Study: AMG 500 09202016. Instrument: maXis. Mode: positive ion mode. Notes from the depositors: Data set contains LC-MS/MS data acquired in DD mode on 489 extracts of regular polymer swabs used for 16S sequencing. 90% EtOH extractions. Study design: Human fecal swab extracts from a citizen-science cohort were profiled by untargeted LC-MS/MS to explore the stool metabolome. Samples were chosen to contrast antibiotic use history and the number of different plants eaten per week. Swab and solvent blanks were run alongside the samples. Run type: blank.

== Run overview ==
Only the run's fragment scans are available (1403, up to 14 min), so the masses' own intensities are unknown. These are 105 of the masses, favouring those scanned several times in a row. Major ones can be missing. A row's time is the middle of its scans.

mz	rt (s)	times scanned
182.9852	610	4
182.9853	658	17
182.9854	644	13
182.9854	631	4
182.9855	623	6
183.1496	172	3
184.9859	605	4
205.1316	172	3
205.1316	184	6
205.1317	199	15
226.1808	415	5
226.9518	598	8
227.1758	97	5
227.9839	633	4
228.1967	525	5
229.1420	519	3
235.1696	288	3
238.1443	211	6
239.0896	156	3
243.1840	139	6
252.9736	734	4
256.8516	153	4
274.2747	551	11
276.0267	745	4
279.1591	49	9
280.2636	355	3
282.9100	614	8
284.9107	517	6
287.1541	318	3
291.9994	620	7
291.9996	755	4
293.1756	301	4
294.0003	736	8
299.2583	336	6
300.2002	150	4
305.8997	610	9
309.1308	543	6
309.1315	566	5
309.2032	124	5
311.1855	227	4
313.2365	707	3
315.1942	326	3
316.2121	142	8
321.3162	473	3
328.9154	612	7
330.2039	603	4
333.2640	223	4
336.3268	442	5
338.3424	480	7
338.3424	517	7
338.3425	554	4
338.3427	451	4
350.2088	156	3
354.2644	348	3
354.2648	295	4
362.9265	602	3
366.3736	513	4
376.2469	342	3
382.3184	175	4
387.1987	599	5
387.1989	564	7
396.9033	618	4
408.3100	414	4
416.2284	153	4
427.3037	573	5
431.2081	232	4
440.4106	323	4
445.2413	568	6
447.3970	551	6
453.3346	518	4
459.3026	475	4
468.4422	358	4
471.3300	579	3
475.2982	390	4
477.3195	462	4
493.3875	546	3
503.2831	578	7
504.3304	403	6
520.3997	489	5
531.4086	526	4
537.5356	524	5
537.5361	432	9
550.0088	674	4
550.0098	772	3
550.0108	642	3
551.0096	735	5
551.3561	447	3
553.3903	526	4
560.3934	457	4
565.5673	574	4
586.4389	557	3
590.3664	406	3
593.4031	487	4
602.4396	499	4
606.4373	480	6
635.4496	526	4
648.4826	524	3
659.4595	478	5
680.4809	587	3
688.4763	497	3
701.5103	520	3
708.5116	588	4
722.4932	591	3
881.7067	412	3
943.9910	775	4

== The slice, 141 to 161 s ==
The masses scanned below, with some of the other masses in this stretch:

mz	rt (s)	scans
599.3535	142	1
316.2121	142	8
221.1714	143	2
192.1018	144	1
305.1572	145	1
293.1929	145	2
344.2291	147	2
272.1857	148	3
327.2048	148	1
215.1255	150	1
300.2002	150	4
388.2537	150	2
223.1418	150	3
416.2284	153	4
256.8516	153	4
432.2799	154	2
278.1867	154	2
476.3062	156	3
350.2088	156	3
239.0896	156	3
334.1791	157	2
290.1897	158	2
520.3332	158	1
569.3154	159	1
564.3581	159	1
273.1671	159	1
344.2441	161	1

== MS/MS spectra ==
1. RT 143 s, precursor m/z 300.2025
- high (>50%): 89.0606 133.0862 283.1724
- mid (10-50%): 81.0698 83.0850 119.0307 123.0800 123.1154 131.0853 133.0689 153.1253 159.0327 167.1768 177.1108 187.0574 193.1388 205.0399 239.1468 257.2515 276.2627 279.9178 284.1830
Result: Best ion formula, uncertain: C12H30NO7+. This scan alone may not settle the call.

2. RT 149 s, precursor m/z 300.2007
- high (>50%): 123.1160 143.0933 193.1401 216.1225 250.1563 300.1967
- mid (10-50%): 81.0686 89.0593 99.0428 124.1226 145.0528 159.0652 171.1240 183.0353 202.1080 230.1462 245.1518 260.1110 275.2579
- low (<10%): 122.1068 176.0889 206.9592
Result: Fragments with one fitting formula: 89.0593 C4H9O2+.

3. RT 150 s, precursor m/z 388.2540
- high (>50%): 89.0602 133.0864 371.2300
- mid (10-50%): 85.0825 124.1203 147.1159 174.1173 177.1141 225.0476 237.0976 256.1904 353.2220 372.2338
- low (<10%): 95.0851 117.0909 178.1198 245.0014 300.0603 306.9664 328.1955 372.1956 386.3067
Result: Best ion formula, uncertain: C16H38NO9+. This scan alone may not settle the call. Estimated probability 0.72.
Assigned peaks: m/z 89.0602 C4H9O2+; m/z 95.0851 C7H11+; m/z 117.0909 C6H13O2+; m/z 133.0864 C6H13O3+; m/z 147.1159 C11H15+; m/z 177.1141 C11H15NO+•; m/z 256.1904 C14H26NO3+; m/z 328.1955 C13H30NO8+ (C3H8O lost)

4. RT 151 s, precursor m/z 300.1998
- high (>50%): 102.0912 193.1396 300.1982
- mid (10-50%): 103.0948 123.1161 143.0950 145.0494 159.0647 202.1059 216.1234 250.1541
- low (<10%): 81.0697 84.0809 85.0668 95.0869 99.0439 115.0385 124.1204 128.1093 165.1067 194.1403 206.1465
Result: Fragments with one fitting formula: 123.1161 C9H15+, 84.0809 C5H10N+, 81.0697 C6H9+.

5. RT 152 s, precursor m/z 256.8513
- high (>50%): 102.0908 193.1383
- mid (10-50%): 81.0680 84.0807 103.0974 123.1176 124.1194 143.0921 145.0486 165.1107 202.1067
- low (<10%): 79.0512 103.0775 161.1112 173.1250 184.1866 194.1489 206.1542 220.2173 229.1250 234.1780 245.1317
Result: No confident match or formula.

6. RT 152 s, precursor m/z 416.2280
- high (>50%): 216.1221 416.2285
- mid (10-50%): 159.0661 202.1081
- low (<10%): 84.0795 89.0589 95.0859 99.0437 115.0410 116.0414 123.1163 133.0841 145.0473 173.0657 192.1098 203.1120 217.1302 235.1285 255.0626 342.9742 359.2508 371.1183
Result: Fragments with one fitting formula: 123.1163 C9H15+, 89.0589 C4H9O2+.

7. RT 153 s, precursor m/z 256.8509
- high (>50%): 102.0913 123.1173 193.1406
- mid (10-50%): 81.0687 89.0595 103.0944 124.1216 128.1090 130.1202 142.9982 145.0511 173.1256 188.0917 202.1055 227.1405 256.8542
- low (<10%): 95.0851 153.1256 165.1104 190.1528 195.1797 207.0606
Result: No annotation.

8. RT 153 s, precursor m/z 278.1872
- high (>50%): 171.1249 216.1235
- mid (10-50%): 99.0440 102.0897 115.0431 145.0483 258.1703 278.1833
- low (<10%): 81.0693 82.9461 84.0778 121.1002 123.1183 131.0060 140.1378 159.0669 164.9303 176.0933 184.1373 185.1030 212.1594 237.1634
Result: Fragments with one fitting formula: 121.1002 C9H13+, 81.0693 C6H9+.

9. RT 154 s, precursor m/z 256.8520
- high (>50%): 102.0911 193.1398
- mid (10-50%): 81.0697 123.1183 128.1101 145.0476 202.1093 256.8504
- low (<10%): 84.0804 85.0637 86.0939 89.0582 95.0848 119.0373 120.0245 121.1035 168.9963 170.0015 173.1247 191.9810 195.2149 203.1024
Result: Unknown.

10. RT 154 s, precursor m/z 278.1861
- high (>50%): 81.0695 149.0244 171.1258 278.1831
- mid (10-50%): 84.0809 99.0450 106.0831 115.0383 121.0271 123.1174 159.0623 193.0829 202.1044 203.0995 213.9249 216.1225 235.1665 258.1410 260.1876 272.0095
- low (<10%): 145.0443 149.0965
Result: Fragments with one fitting formula: 123.1174 C9H15+, 84.0809 C5H10N+, 81.0695 C6H9+.

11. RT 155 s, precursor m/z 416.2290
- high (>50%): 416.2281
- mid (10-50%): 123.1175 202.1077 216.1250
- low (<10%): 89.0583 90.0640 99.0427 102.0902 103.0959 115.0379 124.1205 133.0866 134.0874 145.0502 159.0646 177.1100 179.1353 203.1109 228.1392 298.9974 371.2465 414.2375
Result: Fragments with one fitting formula: 133.0866 C6H13O3+, 123.1175 C9H15+.

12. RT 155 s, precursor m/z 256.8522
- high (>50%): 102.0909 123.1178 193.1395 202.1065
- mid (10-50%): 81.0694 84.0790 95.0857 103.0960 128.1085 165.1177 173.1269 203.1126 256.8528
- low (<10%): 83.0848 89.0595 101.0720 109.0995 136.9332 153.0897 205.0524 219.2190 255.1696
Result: Unknown.

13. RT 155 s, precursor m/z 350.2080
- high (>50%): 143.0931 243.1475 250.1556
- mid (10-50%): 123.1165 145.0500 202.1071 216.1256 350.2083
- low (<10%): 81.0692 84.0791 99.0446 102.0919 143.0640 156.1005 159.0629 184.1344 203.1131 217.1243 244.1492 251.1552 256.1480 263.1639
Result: Best ion formula, uncertain: C18H28N3O4+. This spectrum alone may not be enough to confirm it. Estimated probability 0.56.
Assigned peaks: m/z 81.0692 C6H9+; m/z 99.0446 C5H7O2+; m/z 102.0919 C5H12NO+; m/z 123.1165 C9H15+; m/z 145.0500 C6H9O4+; m/z 202.1071 C9H16NO4+; m/z 216.1256 C13H16N2O+•; m/z 243.1475 C15H19N2O+; m/z 250.1556 C13H20N3O2+; m/z 251.1552 C17H19N2+; m/z 263.1639 C16H23O3+ (C2H5N3O lost); m/z 350.2083 C18H28N3O4+ (precursor)

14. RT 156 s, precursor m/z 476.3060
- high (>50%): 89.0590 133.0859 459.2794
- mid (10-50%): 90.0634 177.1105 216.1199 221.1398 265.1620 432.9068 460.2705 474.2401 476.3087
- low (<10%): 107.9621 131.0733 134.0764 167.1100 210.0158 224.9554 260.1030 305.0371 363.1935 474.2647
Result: Likely decaethylene glycol, OCCOCCOCCOCCOCCOCCOCCOCCOCCOCCO (C20H42O11, [M+NH4]+). Estimated probability 0.83. Class: Organooxygen compounds.
Assigned peaks: m/z 89.0590 C4H9O2+; m/z 133.0859 C6H13O3+; m/z 221.1398 C13H19NO2+•; m/z 459.2794 C20H43O11+ (NH3 lost); m/z 476.3087 C20H46NO11+ (precursor)
Possible structures for C20H42O11 [M+NH4]+ (probability): 83% decaethylene glycol, OCCOCCOCCOCCOCCOCCOCCOCCOCCOCCO; 17% none of these

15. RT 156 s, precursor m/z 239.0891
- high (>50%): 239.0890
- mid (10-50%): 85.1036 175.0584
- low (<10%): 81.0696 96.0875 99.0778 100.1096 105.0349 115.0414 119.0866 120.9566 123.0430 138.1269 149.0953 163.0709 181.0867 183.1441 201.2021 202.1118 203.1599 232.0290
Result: Best ion formula, uncertain: C10H16NaO5+. This ion alone may not settle the call.

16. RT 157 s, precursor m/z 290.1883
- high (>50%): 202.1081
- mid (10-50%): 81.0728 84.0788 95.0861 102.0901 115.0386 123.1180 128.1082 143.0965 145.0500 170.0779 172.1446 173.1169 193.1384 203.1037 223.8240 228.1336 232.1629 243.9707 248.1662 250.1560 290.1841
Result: Fragments with one fitting formula: 95.0861 C7H11+.

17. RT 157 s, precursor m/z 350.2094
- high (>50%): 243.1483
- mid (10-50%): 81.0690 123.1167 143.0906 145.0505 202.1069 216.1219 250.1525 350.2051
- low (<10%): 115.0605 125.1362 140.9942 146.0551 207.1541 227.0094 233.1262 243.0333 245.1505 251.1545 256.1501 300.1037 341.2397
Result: Fragments with one fitting formula: 123.1167 C9H15+, 81.0690 C6H9+.

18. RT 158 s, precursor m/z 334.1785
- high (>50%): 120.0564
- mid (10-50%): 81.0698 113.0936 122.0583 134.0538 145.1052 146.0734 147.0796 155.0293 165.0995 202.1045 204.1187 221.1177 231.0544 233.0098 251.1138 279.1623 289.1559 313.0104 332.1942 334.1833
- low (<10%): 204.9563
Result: Mass differences fit CH3NO to 289.1559. Fragments with one fitting formula: 81.0698 C6H9+.

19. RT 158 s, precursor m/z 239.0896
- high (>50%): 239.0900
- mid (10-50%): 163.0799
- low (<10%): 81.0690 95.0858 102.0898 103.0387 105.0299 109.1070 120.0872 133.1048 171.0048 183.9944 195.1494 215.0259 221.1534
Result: Best ion formula, uncertain: C10H16NaO5+. This ion alone may not settle the call.

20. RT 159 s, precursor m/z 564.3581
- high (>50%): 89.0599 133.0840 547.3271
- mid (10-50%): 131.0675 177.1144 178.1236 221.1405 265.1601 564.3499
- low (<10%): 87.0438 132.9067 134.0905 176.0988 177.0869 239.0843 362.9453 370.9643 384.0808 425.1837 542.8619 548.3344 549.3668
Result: Composition C24H54NO13+; not identified further. This scan alone may not settle the call. Estimated probability 0.95.
Assigned peaks: m/z 87.0438 C4H7O2+; m/z 89.0599 C4H9O2+; m/z 177.1144 C11H15NO+•; m/z 178.1236 C11H16NO+; m/z 221.1405 C13H19NO2+•; m/z 265.1601 C19H21O+

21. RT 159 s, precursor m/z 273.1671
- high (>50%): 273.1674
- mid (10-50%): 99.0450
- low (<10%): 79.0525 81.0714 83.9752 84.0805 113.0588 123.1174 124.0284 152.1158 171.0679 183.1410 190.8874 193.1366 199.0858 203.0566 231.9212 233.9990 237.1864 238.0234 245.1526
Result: Fragments with one fitting formula: 123.1174 C9H15+, 84.0805 C5H10N+. Commonly read as 84.0805 (lysine or pipecolate immonium), though other structures fit.

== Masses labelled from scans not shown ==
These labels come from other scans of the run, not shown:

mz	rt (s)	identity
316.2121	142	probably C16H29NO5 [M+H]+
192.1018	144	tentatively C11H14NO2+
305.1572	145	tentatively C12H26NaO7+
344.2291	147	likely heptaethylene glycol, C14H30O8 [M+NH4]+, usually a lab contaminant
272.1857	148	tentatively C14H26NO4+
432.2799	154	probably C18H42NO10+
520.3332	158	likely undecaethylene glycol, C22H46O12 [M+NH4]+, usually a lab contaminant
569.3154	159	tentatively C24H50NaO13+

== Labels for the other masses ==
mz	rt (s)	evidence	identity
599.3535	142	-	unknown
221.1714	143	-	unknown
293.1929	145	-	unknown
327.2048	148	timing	probably [M+H]+ of the molecule that gives 344.2291 (likely heptaethylene glycol), usually a lab contaminant
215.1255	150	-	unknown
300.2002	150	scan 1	tentatively C12H30NO7+
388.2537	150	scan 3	tentatively C16H38NO9+
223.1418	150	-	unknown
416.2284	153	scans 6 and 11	unknown
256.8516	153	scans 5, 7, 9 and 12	unknown
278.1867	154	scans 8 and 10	unknown
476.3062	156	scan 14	likely decaethylene glycol, C20H42O11 [M+NH4]+, usually a lab contaminant
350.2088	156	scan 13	tentatively C18H28N3O4+
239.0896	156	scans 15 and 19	tentatively C10H16NaO5+
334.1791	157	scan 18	unknown
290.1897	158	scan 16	unknown
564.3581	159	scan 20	probably C24H54NO13+
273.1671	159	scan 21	unknown
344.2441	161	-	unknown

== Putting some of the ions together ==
- At 147 s, 2 masses probably come from one molecule, likely heptaethylene glycol (C14H30O8), usually a lab contaminant: 344.2291 [M+NH4]+ and 327.2048 [M+H]+.